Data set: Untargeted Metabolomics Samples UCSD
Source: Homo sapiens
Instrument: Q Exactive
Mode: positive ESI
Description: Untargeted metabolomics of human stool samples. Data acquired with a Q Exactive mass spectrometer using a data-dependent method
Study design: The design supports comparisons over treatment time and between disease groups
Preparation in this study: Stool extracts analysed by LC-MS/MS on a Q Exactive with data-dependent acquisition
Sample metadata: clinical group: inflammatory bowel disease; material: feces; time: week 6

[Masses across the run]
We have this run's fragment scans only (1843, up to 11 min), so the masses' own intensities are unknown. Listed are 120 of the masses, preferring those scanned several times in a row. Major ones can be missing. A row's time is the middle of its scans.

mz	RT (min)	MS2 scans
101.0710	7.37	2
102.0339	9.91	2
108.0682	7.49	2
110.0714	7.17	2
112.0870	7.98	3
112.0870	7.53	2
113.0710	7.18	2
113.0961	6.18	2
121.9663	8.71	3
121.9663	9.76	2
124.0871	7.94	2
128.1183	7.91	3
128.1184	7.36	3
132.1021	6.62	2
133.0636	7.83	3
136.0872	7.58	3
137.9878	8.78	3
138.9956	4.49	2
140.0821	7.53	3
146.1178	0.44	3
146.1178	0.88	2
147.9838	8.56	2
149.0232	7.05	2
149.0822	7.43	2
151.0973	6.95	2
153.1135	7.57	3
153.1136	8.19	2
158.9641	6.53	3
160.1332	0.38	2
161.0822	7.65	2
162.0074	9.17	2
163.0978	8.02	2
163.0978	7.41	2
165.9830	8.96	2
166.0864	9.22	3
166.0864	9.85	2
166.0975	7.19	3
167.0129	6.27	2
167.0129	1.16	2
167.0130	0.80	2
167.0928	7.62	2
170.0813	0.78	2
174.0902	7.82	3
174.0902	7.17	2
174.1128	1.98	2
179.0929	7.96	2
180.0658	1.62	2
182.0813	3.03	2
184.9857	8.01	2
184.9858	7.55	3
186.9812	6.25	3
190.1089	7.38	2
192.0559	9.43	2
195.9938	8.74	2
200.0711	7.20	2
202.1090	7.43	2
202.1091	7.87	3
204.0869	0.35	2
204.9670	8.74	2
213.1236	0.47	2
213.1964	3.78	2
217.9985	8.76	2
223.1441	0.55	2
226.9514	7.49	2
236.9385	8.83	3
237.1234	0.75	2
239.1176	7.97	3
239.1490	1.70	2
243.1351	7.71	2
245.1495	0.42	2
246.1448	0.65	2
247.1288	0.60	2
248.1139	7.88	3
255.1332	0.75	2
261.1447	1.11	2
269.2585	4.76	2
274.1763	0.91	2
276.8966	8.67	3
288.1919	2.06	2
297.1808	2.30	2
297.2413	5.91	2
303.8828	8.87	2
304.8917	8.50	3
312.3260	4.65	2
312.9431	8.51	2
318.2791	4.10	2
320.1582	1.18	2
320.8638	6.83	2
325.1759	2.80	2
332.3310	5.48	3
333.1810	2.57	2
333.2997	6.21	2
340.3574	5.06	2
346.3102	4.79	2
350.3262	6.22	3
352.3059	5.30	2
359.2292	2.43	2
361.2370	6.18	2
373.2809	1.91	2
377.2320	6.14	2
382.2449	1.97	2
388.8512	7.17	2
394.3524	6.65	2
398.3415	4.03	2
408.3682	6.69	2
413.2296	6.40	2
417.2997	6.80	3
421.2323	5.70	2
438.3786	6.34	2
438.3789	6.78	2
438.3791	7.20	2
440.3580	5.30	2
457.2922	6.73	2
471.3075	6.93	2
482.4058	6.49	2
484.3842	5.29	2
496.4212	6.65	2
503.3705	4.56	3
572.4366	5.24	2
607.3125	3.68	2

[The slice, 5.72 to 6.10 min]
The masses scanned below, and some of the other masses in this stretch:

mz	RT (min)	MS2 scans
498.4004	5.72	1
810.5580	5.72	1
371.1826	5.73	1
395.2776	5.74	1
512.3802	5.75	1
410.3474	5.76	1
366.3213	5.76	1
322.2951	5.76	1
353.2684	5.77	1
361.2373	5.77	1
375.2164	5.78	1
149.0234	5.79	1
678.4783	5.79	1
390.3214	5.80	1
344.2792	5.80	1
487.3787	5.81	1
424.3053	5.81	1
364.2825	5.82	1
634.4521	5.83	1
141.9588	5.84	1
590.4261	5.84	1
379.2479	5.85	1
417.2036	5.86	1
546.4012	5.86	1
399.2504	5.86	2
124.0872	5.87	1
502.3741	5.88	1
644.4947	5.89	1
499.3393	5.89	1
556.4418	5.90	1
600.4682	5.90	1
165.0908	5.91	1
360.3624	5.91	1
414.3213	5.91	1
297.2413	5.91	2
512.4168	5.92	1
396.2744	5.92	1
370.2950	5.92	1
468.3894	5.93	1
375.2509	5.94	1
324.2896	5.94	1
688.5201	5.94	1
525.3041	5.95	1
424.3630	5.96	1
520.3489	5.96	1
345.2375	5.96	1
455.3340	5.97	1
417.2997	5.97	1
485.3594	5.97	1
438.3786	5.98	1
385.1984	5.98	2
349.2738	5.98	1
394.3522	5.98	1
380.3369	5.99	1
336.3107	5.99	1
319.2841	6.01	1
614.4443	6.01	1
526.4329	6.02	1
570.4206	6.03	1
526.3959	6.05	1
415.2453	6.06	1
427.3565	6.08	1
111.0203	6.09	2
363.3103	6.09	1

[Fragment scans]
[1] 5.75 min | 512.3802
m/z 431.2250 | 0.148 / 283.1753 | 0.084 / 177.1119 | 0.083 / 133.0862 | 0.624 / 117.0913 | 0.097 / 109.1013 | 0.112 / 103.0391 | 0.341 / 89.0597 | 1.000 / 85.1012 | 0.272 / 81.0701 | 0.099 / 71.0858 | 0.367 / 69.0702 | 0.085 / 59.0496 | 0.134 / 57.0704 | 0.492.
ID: Ion C25H54NO9+, likely [M+NH4]+ of C25H50O9; structure open.
Assigned peaks:
- 283.1753 = C12H27O7+
- 177.1119 = C8H17O4+
- 133.0862 = C6H13O3+
- 117.0913 = C6H13O2+
- 109.1013 = C8H13+
- 103.0391 = C4H7O3+
- 89.0597 = C4H9O2+
- 85.1012 = C6H13+
- 81.0701 = C6H9+
- 71.0858 = C5H11+
- 69.0702 = C5H9+
- 59.0496 = C3H7O+
- 57.0704 = C4H9+

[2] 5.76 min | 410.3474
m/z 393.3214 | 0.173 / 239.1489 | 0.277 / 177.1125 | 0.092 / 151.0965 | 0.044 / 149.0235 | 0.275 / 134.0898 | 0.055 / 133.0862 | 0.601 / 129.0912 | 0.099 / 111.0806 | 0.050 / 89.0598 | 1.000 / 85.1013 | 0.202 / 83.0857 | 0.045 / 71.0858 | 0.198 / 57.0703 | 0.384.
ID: Tentatively 2-[2-[2-[2-(2-undecoxyethoxy)ethoxy]ethoxy]ethoxy]ethanol, CCCCCCCCCCCOCCOCCOCCOCCOCCO or a related isomer (C21H44O6, [M+NH4]+).
Assigned peaks:
- 393.3214 = C21H45O6+ (NH3 lost)
- 239.1489 = C10H23O6+ (C11H25N lost)
- 151.0965 = C6H15O4+
- 129.0912 = C7H13O2+
- 111.0806 = C7H11O+
- 85.1013 = C6H13+
- 83.0857 = C6H11+
- 71.0858 = C5H11+
- 57.0703 = C4H9+

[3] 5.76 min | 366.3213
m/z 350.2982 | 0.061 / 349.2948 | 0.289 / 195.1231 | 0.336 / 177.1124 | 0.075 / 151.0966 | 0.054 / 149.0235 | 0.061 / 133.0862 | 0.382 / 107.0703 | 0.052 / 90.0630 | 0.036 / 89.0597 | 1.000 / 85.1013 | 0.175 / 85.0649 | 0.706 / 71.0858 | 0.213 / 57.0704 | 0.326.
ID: Ion C19H44NO5+, likely [M+NH4]+ of C19H40O5; structure open.
Assigned peaks:
- 349.2948 = C19H41O5+ (NH3 lost)
- 195.1231 = C8H19O5+ (C11H25N lost)
- 151.0966 = C6H15O4+
- 107.0703 = C4H11O3+
- 85.1013 = C6H13+
- 85.0649 = C5H9O+
- 71.0858 = C5H11+
- 57.0704 = C4H9+
Candidates for C19H40O5 [M+NH4]+, with the chance of each:
- 2-[2-[2-(2-undecoxyethoxy)ethoxy]ethoxy]ethanol, CCCCCCCCCCCOCCOCCOCCOCCO 0.50
- 2-[2-[2-[2-(9-methyldecoxy)ethoxy]ethoxy]ethoxy]ethanol, CC(C)CCCCCCCCOCCOCCOCCOCCO 0.04
- something else 0.46

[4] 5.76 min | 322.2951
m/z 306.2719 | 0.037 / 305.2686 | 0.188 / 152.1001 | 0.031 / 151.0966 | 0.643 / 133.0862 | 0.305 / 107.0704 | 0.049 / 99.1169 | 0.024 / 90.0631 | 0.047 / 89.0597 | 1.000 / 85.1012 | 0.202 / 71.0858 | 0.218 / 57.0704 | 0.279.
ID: [M+NH4]+ of C17H36O4; probably 2-[2-(2-undecoxyethoxy)ethoxy]ethanol, CCCCCCCCCCCOCCOCCOCCO or a near isomer.
Assigned peaks:
- 305.2686 = C17H37O4+ (NH3 lost)
- 151.0966 = C6H15O4+ (C11H25N lost)
- 107.0704 = C4H11O3+
- 85.1012 = C6H13+
- 71.0858 = C5H11+
- 57.0704 = C4H9+

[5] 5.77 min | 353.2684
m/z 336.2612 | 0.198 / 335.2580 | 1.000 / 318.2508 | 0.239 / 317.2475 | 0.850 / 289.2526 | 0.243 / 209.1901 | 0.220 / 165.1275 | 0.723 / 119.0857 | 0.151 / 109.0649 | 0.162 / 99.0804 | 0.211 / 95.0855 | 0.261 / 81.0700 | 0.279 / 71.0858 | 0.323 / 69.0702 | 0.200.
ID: Ion C21H37O4+, likely [M+H]+ of C21H36O4; structure open.
Assigned peaks:
- 335.2580 = C21H35O3+ (H2O lost)
- 317.2475 = C21H33O2+ (2 H2O lost)
- 289.2526 = C20H33O+ (CH2O2 + H2O lost)
- 209.1901 = C14H25O+ (C7H12O3 lost)
- 165.1275 = C11H17O+ (C10H20O3 lost)
- 119.0857 = C9H11+
- 109.0649 = C7H9O+
- 99.0804 = C6H11O+
- 95.0855 = C7H11+
- 81.0700 = C6H9+
- 71.0858 = C5H11+
- 69.0702 = C5H9+

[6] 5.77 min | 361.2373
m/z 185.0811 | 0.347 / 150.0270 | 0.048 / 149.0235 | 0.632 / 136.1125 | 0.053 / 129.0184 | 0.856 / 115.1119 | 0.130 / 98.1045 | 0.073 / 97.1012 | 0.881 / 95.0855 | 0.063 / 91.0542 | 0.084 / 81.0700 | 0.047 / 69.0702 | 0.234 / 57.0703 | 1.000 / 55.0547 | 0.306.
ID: Ion C22H33O4+, likely [M+H]+ of C22H32O4; structure open.
Assigned peaks:
- 185.0811 = C9H13O4+ (C13H20 lost)
- 149.0235 = C8H5O3+
- 129.0184 = C5H5O4+
- 115.1119 = C7H15O+
- 97.1012 = C7H13+
- 95.0855 = C7H11+
- 91.0542 = C7H7+
- 81.0700 = C6H9+
- 69.0702 = C5H9+
- 57.0703 = C4H9+
- 55.0547 = C4H7+

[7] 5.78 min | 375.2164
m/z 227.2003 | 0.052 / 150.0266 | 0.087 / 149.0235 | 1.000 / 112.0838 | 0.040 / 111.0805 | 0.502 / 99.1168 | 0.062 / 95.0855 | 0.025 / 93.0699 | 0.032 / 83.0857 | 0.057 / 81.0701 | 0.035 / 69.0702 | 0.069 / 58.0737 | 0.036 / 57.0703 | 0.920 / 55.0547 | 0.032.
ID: Ion C22H31O5+, likely [M+H]+ of C22H30O5; structure open.
Assigned peaks:
- 227.2003 = C14H27O2+ (C8H4O3 lost)
- 149.0235 = C8H5O3+
- 111.0805 = C7H11O+
- 99.1168 = C7H15+
- 83.0857 = C6H11+
- 69.0702 = C5H9+
- 57.0703 = C4H9+

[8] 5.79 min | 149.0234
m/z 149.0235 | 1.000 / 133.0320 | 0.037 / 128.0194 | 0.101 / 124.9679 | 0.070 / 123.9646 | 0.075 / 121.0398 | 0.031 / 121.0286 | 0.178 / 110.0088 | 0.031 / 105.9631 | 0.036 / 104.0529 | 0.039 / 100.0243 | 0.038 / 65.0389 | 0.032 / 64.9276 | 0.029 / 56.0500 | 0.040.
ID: The ion is C8H5O3+. May be an in-source fragment.

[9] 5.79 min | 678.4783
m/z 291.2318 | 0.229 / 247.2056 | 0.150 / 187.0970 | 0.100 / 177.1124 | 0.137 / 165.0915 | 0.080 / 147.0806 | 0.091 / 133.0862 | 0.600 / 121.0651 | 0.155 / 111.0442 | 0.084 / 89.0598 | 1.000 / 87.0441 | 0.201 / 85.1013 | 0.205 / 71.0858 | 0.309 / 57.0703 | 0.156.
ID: Tentatively CCCCCCCCCc1ccc(OCCOCCOCCOCCOCCOCCOCCOCCOCCOCCO)cc1 or a related isomer (C35H64O11, [M+NH4]+).
Assigned peaks:
- 291.2318 = C19H31O2+
- 247.2056 = C17H27O+
- 187.0970 = C9H15O4+
- 177.1124 = C8H17O4+
- 165.0915 = C10H13O2+
- 147.0806 = C10H11O+
- 133.0862 = C6H13O3+
- 121.0651 = C8H9O+
- 111.0442 = C6H7O2+
- 89.0598 = C4H9O2+
- 87.0441 = C4H7O2+
- 85.1013 = C6H13+
- 71.0858 = C5H11+
- 57.0703 = C4H9+
Candidates for C35H64O11 [M+NH4]+, with the chance of each:
- CCCCCCCCCc1ccc(OCCOCCOCCOCCOCCOCCOCCOCCOCCOCCO)cc1 0.17
- CCCCCCC(C)(C)c1ccc(OCCOCCOCCOCCOCCOCCOCCOCCOCCOCCO)cc1 0.14
- CC(C)CC(C)CC(C)c1ccc(OCCOCCOCCOCCOCCOCCOCCOCCOCCOCCO)cc1 0.06
- something else 0.63

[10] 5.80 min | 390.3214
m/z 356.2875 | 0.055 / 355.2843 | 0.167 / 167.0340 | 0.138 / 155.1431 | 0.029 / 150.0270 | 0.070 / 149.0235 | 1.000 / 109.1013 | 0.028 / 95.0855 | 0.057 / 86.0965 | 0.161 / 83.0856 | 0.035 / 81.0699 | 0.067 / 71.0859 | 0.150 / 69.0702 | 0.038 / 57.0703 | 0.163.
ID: Ion C21H44NO5+, likely [M+NH4]+ of C21H40O5; structure open.

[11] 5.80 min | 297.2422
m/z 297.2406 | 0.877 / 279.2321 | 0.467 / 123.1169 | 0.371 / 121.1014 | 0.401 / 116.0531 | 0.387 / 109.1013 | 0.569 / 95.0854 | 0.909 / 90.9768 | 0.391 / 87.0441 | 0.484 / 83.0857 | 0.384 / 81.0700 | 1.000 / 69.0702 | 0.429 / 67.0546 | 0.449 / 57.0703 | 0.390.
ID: Mass differences fit H2O to 279.2321. Fragments with one fitting formula: 123.1169 C9H15+, 121.1014 C9H13+, 109.1013 C8H13+, 95.0854 C7H11+, 87.0441 C4H7O2+, 83.0857 C6H11+, 81.0700 C6H9+, 69.0702 C5H9+, 67.0546 C5H7+, 57.0703 C4H9+.

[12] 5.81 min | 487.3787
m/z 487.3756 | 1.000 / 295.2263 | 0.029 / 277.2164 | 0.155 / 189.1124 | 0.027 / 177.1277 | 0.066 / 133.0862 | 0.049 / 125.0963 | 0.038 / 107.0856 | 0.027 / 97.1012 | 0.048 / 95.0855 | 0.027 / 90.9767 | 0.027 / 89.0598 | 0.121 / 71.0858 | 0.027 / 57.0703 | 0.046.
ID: Fragments with one fitting formula: 133.0862 C6H13O3+, 125.0963 C8H13O+, 107.0856 C8H11+, 97.1012 C7H13+, 95.0855 C7H11+, 89.0598 C4H9O2+, 71.0858 C5H11+, 57.0703 C4H9+. Possible markers: 133.0862 (polyethylene glycol unit), 89.0598 (polyethylene glycol unit).

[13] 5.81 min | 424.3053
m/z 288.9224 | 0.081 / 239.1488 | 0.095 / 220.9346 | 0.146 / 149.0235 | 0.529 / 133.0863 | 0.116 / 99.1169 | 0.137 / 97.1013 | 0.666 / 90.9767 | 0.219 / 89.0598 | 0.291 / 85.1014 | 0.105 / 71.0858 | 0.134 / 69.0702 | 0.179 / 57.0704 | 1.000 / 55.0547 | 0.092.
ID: Fragments with one fitting formula: 133.0863 C6H13O3+, 99.1169 C7H15+, 97.1013 C7H13+, 89.0598 C4H9O2+, 85.1014 C6H13+, 71.0858 C5H11+, 69.0702 C5H9+, 57.0704 C4H9+, 55.0547 C4H7+. Possible markers: 89.0598 (polyethylene glycol unit).

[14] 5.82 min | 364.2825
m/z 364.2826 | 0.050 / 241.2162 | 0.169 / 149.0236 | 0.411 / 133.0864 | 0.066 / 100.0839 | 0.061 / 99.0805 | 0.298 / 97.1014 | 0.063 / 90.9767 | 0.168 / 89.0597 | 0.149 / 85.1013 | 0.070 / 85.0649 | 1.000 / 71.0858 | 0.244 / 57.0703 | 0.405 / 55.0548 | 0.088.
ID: The ion is C20H39NNaO3+. Another ion of the same compound would help confirm this.
Assigned peaks:
- 364.2826 = C20H39NNaO3+ precursor
- 241.2162 = C15H29O2+ (C5H10NNaO lost)
- 99.0805 = C6H11O+
- 97.1014 = C7H13+
- 85.1013 = C6H13+
- 85.0649 = C5H9O+
- 71.0858 = C5H11+
- 57.0703 = C4H9+
- 55.0548 = C4H7+

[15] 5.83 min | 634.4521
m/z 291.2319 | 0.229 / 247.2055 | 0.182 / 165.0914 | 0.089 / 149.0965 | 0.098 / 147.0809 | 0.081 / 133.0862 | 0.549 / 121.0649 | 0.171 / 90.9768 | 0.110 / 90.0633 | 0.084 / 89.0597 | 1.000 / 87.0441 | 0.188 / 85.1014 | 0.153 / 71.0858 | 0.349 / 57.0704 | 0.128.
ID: C33H60O10, seen as [M+NH4]+. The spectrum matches Nonoxynol-9, CCCCCCCCCc1ccc(OCCOCCOCCOCCOCCOCCOCCOCCOCCO)cc1 (MSI level 2).
Assigned peaks:
- 291.2319 = C19H31O2+ (*CCOCCOc1ccc(CCCCCCCCC)cc1)
- 247.2055 = C17H27O+ (*CCOc1ccc(CCCCCCCCC)cc1)
- 165.0914 = C10H13O2+
- 149.0965 = C10H13O+
- 147.0809 = C10H11O+
- 133.0862 = C6H13O3+ (*CCOCCOCCO)
- 121.0649 = C8H9O+
- 89.0597 = C4H9O2+ (*CCOCCO)
- 87.0441 = C4H7O2+
- 85.1014 = C6H13+ (*CCCCCC)
- 71.0858 = C5H11+ (*CCCCC)
- 57.0704 = C4H9+ (*CCCC)

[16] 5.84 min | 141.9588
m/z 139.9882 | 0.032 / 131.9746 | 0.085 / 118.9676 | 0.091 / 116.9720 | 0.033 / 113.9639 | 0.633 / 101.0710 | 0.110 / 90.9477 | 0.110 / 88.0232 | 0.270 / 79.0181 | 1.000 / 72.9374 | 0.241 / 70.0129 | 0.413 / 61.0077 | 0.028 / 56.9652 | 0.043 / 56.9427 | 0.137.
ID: Likely inorganic or metal-containing ion.

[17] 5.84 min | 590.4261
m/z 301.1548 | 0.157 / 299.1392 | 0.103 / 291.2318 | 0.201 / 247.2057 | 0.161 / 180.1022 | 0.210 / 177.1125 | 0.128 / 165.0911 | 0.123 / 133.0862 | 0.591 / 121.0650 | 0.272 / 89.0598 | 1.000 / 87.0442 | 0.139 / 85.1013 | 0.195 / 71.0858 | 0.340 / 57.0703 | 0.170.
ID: The ion is C31H60NO9+.
Assigned peaks:
- 291.2318 = C19H31O2+
- 247.2057 = C17H27O+
- 180.1022 = C10H14NO2+
- 165.0911 = C10H13O2+
- 121.0650 = C8H9O+
- 87.0442 = C4H7O2+
- 85.1013 = C6H13+
- 71.0858 = C5H11+
- 57.0703 = C4H9+

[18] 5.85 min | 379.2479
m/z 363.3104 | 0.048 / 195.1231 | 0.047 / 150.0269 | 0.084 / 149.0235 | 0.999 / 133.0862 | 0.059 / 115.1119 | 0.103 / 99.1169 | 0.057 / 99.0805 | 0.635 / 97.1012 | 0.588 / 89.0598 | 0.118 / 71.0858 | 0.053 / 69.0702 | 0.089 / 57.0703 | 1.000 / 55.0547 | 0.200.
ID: Ion C22H35O5+, likely [M+H]+ of C22H34O5; structure open. Class: Benzene and substituted derivatives.
Assigned peaks:
- 195.1231 = C8H19O5+ (C14H16 lost)
- 149.0235 = C8H5O3+
- 115.1119 = C7H15O+
- 99.1169 = C7H15+
- 99.0805 = C6H11O+
- 97.1012 = C7H13+
- 71.0858 = C5H11+
- 69.0702 = C5H9+
- 57.0703 = C4H9+
- 55.0547 = C4H7+

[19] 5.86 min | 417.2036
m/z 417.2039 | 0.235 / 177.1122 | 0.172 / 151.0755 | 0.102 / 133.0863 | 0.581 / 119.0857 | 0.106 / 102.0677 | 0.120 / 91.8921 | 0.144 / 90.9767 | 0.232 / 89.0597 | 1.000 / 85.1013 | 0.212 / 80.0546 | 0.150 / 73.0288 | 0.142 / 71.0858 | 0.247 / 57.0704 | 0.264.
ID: Elutes with scan 18, and the two masses fit one molecule, C22H34O5, as [M+H]+ there and [M+K]+ here. The ion is then C22H34KO5+.
Assigned peaks:
- 417.2039 = C22H34KO5+ precursor
- 151.0755 = C9H11O2+
- 119.0857 = C9H11+
- 85.1013 = C6H13+
- 73.0288 = C3H5O2+
- 71.0858 = C5H11+
- 57.0704 = C4H9+

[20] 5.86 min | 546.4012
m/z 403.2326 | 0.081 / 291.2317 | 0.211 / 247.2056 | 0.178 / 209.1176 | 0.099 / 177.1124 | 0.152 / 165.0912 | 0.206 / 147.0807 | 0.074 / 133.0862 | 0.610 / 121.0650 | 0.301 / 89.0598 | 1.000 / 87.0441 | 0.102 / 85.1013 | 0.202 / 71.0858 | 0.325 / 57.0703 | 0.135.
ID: Tentatively CCCCCCCCCc1ccc(OCCOCCOCCOCCOCCOCCOCCO)cc1 or a related isomer (C29H52O8, [M+NH4]+).
Assigned peaks:
- 403.2326 = C20H35O8+ (C9H21N lost)
- 291.2317 = C19H31O2+
- 247.2056 = C17H27O+
- 209.1176 = C12H17O3+
- 165.0912 = C10H13O2+
- 147.0807 = C10H11O+
- 121.0650 = C8H9O+
- 87.0441 = C4H7O2+
- 85.1013 = C6H13+
- 71.0858 = C5H11+
- 57.0703 = C4H9+
Candidates for C29H52O8 [M+NH4]+, with the chance of each:
- CCCCCCCCCc1ccc(OCCOCCOCCOCCOCCOCCOCCO)cc1 0.22
- CCCCCCC(C)(C)c1ccc(OCCOCCOCCOCCOCCOCCOCCO)cc1 0.18
- something else 0.60

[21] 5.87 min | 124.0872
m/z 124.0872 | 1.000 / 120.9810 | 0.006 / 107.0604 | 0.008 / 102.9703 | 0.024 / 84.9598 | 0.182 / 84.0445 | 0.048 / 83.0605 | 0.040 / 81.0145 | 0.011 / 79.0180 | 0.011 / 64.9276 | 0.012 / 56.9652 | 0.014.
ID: Tentative composition C6H10N3+. The call may need more than this one scan.

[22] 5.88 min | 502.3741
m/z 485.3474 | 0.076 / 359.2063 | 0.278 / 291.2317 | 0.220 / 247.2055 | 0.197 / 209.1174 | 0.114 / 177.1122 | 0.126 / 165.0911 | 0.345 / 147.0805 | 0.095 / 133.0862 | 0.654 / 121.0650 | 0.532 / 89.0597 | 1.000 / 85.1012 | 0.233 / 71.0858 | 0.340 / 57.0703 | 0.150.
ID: Ion C27H52NO7+, likely [M+NH4]+ of C27H48O7; structure open.
Assigned peaks:
- 485.3474 = C27H49O7+ (NH3 lost)
- 359.2063 = C18H31O7+ (C9H21N lost)
- 247.2055 = C17H27O+
- 209.1174 = C12H17O3+
- 165.0911 = C10H13O2+
- 147.0805 = C10H11O+
- 121.0650 = C8H9O+
- 85.1012 = C6H13+
- 71.0858 = C5H11+
- 57.0703 = C4H9+
Candidates for C27H48O7 [M+NH4]+, with the chance of each:
- CCCCCCC(C)(C)c1ccc(OCCOCCOCCOCCOCCOCCO)cc1 0.21
- CCCCCCCCCc1ccc(OCCOCCOCCOCCOCCOCCO)cc1 0.14
- something else 0.65

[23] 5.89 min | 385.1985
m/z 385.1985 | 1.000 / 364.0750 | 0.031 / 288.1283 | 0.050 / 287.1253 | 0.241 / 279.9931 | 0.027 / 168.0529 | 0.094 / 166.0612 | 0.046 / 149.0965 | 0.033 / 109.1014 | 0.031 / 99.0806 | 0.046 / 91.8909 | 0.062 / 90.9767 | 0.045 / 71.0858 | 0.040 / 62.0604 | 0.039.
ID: Tentative composition C21H30NaO5+.
Assigned peaks:
- 385.1985 = C21H30NaO5+ precursor
- 287.1253 = C15H20NaO4+ (C6H10O lost)
- 149.0965 = C10H13O+
- 109.1014 = C8H13+
- 99.0806 = C6H11O+
- 71.0858 = C5H11+

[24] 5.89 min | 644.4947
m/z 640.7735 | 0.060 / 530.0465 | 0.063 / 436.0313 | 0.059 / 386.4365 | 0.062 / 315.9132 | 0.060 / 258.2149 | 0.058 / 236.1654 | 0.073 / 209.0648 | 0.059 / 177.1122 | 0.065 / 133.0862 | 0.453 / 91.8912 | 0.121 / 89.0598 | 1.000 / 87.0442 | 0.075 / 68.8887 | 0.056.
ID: Tentatively CCCCCCCCCCCCOCCOCCOCCOCCOCCOCCOCCOCCOCCOCCO or a related isomer (C32H66O11, [M+NH4]+).
Assigned peaks:
- 236.1654 = C14H22NO2+
- 209.0648 = C7H13O7+
- 177.1122 = C8H17O4+
- 133.0862 = C6H13O3+
- 89.0598 = C4H9O2+
- 87.0442 = C4H7O2+

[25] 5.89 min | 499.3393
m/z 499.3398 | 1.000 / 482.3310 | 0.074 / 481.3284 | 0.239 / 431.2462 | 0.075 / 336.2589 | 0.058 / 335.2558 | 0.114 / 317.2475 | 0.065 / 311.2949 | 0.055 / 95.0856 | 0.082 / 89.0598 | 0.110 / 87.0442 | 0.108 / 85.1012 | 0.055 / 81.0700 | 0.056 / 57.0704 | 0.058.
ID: Tentative composition C29H48NaO5+.
Assigned peaks:
- 499.3398 = C29H48NaO5+ precursor
- 481.3284 = C29H46NaO4+ (H2O lost)
- 335.2558 = C19H36NaO3+ (C10H12O2 lost)
- 317.2475 = C21H33O2+ (C8H15NaO3 lost)
- 311.2949 = C20H39O2+ (C9H9NaO3 lost)
- 95.0856 = C7H11+
- 87.0442 = C4H7O2+
- 85.1012 = C6H13+
- 81.0700 = C6H9+
- 57.0704 = C4H9+

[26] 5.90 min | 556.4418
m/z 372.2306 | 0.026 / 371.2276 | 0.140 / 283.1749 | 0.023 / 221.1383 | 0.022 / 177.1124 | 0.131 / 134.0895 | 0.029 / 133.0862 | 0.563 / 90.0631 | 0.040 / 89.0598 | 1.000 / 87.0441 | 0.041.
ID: [M+NH4]+ of C28H58O9; probably Octaethylene glycol monododecyl ether, CCCCCCCCCCCCOCCOCCOCCOCCOCCOCCOCCOCCO or a near isomer.
Assigned peaks:
- 371.2276 = C16H35O9+ (C12H27N lost)
- 177.1124 = C8H17O4+
- 133.0862 = C6H13O3+
- 89.0598 = C4H9O2+
- 87.0441 = C4H7O2+

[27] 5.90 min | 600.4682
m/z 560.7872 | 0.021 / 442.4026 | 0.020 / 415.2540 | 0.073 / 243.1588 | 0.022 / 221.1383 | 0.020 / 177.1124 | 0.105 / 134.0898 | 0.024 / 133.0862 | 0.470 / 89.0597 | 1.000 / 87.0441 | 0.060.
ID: [M+NH4]+ of C30H62O10; probably Polidocanol, CCCCCCCCCCCCOCCOCCOCCOCCOCCOCCOCCOCCOCCO or a near isomer.
Assigned peaks:
- 415.2540 = C18H39O10+ (C12H27N lost)
- 177.1124 = C8H17O4+
- 133.0862 = C6H13O3+
- 89.0597 = C4H9O2+
- 87.0441 = C4H7O2+

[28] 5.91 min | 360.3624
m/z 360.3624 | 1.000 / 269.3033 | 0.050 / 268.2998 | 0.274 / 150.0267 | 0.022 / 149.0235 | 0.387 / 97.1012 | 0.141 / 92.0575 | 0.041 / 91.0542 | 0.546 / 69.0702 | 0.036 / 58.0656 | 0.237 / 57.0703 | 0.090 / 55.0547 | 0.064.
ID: Cetalkonium, CCCCCCCCCCCCCCCC[N+](C)(C)Cc1ccccc1 or a close isomer (C25H46N, [M]+). Class: Benzene and substituted derivatives.
Assigned peaks:
- 360.3624 = C25H46N+ precursor
- 268.2998 = C18H38N+ (C7H8 lost)
- 97.1012 = C7H13+
- 91.0542 = C7H7+
- 69.0702 = C5H9+
- 58.0656 = C3H8N+
- 57.0703 = C4H9+
- 55.0547 = C4H7+

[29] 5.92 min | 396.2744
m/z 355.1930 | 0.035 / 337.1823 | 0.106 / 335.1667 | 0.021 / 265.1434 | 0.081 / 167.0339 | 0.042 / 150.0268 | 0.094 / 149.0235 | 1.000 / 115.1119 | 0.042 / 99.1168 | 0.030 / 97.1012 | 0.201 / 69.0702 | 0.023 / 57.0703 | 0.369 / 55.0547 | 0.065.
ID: Elutes with scan 18, and the two masses fit one molecule, C22H34O5, as [M+H]+ there and [M+NH4]+ here. That would make the ion C22H38NO5+.
Assigned peaks:
- 265.1434 = C15H21O4+ (C7H17NO lost)
- 167.0339 = C8H7O4+
- 149.0235 = C8H5O3+
- 115.1119 = C7H15O+
- 97.1012 = C7H13+
- 57.0703 = C4H9+
- 55.0547 = C4H7+

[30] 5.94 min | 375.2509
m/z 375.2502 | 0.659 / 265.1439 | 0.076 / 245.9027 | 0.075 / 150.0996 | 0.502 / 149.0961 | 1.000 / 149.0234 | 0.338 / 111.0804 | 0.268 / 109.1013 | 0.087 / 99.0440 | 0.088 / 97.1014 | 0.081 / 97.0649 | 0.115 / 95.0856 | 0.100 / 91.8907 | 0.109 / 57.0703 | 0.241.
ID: Ion C21H36NaO4+, likely [M+Na]+ of C21H36O4; structure open. Another ion of the same compound would help confirm this.
Assigned peaks:
- 375.2502 = C21H36NaO4+ precursor
- 149.0961 = C10H13O+
- 111.0804 = C7H11O+
- 109.1013 = C8H13+
- 99.0440 = C5H7O2+
- 97.1014 = C7H13+
- 97.0649 = C6H9O+
- 95.0856 = C7H11+
- 57.0703 = C4H9+

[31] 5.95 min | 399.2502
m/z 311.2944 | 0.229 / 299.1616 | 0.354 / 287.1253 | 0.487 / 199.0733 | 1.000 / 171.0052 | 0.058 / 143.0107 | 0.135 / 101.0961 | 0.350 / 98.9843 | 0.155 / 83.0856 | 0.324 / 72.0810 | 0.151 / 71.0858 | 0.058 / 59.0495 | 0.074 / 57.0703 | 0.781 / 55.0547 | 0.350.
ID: Tri(butoxyethyl)phosphate, CCCCOCCOP(=O)(OCCOCCCC)OCCOCCCC; C18H39O7P, [M+H]+. No standard was run.
Assigned peaks:
- 299.1616 = C12H28O6P+ (*OP(=O)(OCCOCCCC)OCCOCCCC)
- 287.1253 = C10H24O7P+ (C8H16 lost)
- 199.0733 = C6H16O5P+
- 171.0052 = C3H8O6P+
- 143.0107 = C2H8O5P+
- 101.0961 = C6H13O+ (*CCOCCCC)
- 98.9843 = H4O4P+
- 83.0856 = C6H11+
- 71.0858 = C5H11+
- 59.0495 = C3H7O+
- 57.0703 = C4H9+ (*CCCC)
- 55.0547 = C4H7+
Candidates for C18H39O7P [M+H]+, with the chance of each:
- Tri(butoxyethyl)phosphate, CCCCOCCOP(=O)(OCCOCCCC)OCCOCCCC 0.93
- something else 0.07

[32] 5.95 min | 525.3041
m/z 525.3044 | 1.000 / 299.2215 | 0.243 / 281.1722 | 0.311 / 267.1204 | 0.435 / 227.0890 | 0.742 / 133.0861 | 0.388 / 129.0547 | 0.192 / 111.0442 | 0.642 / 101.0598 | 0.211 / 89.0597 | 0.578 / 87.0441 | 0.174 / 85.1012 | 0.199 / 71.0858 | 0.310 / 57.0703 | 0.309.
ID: Ion C26H46NaO9+, likely [M+Na]+ of C26H46O9; structure open. Another ion of the same compound would help confirm this.
Assigned peaks:
- 525.3044 = C26H46NaO9+ precursor
- 299.2215 = C17H31O4+
- 281.1722 = C14H26NaO4+
- 267.1204 = C12H20NaO5+
- 227.0890 = C9H16NaO5+
- 133.0861 = C6H13O3+
- 129.0547 = C6H9O3+
- 111.0442 = C6H7O2+
- 101.0598 = C5H9O2+
- 89.0597 = C4H9O2+
- 87.0441 = C4H7O2+
- 85.1012 = C6H13+
- 71.0858 = C5H11+
- 57.0703 = C4H9+

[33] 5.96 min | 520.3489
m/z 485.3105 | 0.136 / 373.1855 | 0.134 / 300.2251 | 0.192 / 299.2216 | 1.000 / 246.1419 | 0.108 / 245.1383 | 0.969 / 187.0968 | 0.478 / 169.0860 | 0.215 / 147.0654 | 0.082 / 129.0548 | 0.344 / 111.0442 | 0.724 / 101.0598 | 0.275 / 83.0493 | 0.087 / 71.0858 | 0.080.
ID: Elutes with scan 32, and the two masses fit one molecule, C26H46O9, as [M+Na]+ there and [M+NH4]+ here. The ion is then C26H50NO9+.
Assigned peaks:
- 485.3105 = C26H45O8+ (H2O + NH3 lost)
- 299.2216 = C17H31O4+
- 245.1383 = C12H21O5+
- 187.0968 = C9H15O4+
- 169.0860 = C9H13O3+
- 147.0654 = C6H11O4+
- 129.0548 = C6H9O3+
- 111.0442 = C6H7O2+
- 101.0598 = C5H9O2+
- 83.0493 = C5H7O+
- 71.0858 = C5H11+

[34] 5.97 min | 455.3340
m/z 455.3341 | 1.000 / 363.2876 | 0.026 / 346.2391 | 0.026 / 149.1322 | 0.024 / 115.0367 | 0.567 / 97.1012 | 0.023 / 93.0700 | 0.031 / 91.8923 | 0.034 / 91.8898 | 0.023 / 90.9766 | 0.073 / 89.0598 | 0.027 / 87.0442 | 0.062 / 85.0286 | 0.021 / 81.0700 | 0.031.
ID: Ion C24H48NaO6+, likely [M+Na]+ of C24H48O6; structure open.
Assigned peaks:
- 455.3341 = C24H48NaO6+ precursor
- 363.2876 = C21H40NaO3+ (C3H8O3 lost)
- 149.1322 = C11H17+
- 115.0367 = C3H8NaO3+
- 97.1012 = C7H13+
- 93.0700 = C7H9+
- 87.0442 = C4H7O2+
- 81.0700 = C6H9+

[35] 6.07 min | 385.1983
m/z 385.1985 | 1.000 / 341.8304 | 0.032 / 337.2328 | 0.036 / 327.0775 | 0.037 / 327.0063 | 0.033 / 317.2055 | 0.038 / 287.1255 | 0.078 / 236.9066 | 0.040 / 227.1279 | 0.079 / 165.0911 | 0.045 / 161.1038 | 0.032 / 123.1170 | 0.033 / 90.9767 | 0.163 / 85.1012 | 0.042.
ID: Tentative composition C21H30NaO5+.

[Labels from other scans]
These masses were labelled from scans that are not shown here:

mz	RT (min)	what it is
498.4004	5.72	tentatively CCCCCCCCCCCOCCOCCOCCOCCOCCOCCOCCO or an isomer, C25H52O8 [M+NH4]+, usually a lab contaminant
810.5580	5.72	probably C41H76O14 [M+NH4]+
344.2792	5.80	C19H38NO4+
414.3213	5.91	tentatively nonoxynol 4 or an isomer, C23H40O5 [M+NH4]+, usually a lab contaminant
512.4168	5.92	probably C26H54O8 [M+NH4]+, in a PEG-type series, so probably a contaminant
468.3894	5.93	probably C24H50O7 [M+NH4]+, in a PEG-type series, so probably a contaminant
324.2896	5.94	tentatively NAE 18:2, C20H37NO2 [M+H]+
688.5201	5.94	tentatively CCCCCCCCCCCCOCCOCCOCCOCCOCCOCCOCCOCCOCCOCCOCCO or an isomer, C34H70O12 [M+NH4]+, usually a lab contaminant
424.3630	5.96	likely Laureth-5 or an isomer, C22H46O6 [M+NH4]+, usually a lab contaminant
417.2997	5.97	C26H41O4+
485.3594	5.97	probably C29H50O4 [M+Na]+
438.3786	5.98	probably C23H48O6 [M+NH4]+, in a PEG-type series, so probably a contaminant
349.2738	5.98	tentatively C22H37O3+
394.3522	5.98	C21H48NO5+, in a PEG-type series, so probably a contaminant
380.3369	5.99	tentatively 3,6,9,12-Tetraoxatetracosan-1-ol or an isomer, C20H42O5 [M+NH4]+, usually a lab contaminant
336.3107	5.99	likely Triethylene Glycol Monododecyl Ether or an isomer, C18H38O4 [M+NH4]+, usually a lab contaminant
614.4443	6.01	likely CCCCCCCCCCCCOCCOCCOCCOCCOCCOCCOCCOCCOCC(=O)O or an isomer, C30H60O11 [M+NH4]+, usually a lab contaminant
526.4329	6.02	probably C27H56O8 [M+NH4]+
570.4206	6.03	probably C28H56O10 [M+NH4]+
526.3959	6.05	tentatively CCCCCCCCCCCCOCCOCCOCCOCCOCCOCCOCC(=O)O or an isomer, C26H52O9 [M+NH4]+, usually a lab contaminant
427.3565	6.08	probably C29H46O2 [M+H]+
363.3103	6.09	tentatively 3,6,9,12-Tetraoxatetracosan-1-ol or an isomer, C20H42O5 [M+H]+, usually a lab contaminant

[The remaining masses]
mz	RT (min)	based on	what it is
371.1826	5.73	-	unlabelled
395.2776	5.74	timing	probably [M+Na]+ of the molecule that gives 390.3214 (C21H40O5)
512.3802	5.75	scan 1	probably C25H50O9 [M+NH4]+
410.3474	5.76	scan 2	tentatively 2-[2-[2-[2-(2-undecoxyethoxy)ethoxy]ethoxy]ethoxy]ethanol or an isomer, C21H44O6 [M+NH4]+, usually a lab contaminant
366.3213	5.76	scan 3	probably C19H40O5 [M+NH4]+, in a PEG-type series, so probably a contaminant
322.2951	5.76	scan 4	likely 2-[2-(2-undecoxyethoxy)ethoxy]ethanol or an isomer, C17H36O4 [M+NH4]+, usually a lab contaminant
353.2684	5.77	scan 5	probably C21H36O4 [M+H]+
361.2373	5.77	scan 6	probably C22H32O4 [M+H]+
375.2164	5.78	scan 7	probably C22H30O5 [M+H]+
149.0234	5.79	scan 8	probably C8H5O3+
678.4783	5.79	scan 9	tentatively CCCCCCCCCc1ccc(OCCOCCOCCOCCOCCOCCOCCOCCOCCOCCO)cc1 or an isomer, C35H64O11 [M+NH4]+, usually a lab contaminant
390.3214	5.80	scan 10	probably C21H40O5 [M+NH4]+
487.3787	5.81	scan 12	unlabelled
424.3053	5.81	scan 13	unlabelled
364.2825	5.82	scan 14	probably C20H39NNaO3+
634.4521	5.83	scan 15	putatively Nonoxynol-9, C33H60O10 [M+NH4]+, usually a lab contaminant
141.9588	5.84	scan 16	probably an inorganic or metal-containing ion
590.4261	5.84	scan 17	C31H60NO9+, in a PEG-type series, so probably a contaminant
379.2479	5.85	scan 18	probably C22H34O5 [M+H]+
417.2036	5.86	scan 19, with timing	probably [M+K]+ of the molecule that gives 379.2479 (C22H34O5)
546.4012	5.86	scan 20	tentatively CCCCCCCCCc1ccc(OCCOCCOCCOCCOCCOCCOCCO)cc1 or an isomer, C29H52O8 [M+NH4]+, usually a lab contaminant
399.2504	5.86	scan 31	Tri(butoxyethyl)phosphate, C18H39O7P [M+H]+, usually a lab contaminant
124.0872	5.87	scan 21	tentatively C6H10N3+
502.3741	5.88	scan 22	probably C27H48O7 [M+NH4]+, in a PEG-type series, so probably a contaminant
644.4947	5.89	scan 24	tentatively CCCCCCCCCCCCOCCOCCOCCOCCOCCOCCOCCOCCOCCOCCO or an isomer, C32H66O11 [M+NH4]+, usually a lab contaminant
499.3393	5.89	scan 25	tentatively C29H48NaO5+
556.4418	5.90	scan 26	likely Octaethylene glycol monododecyl ether or an isomer, C28H58O9 [M+NH4]+, usually a lab contaminant
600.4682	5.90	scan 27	likely Polidocanol or an isomer, C30H62O10 [M+NH4]+, usually a lab contaminant
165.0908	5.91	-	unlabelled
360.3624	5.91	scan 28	Cetalkonium or an isomer, C25H46N [M]+, usually a lab contaminant
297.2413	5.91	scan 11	unlabelled
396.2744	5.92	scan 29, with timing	probably [M+NH4]+ of the molecule that gives 379.2479 (C22H34O5)
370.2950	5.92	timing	probably [M+NH4]+ of the molecule that gives 375.2509 (C21H36O4)
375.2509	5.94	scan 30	probably C21H36O4 [M+Na]+
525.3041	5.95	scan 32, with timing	probably [M+Na]+ of the molecule that gives 520.3489 (C26H46O9)
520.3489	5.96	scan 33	probably C26H46O9 [M+NH4]+
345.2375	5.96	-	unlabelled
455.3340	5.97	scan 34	probably C24H48O6 [M+Na]+
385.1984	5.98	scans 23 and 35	tentatively C21H30NaO5+
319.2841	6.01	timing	probably [M+H]+ of the molecule that gives 336.3107 (likely Triethylene Glycol Monododecyl Ether or an isomer), usually a lab contaminant
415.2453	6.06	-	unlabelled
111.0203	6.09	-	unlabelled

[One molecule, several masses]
- At 5.80 min, 2 masses probably come from one molecule, C21H40O5: 390.3214 [M+NH4]+ and 395.2776 [M+Na]+.
- At 5.85 min, 3 masses probably come from one molecule, C22H34O5: 379.2479 [M+H]+, 396.2744 [M+NH4]+ and 417.2036 [M+K]+.
- At 5.94 min, 2 masses probably come from one molecule, C21H36O4: 375.2509 [M+Na]+ and 370.2950 [M+NH4]+.
- At 5.96 min, 2 masses probably come from one molecule, C26H46O9: 520.3489 [M+NH4]+ and 525.3041 [M+Na]+.
- At 5.99 min, 2 masses probably come from one molecule, likely Triethylene Glycol Monododecyl Ether or an isomer (C18H38O4), usually a lab contaminant: 336.3107 [M+NH4]+ and 319.2841 [M+H]+.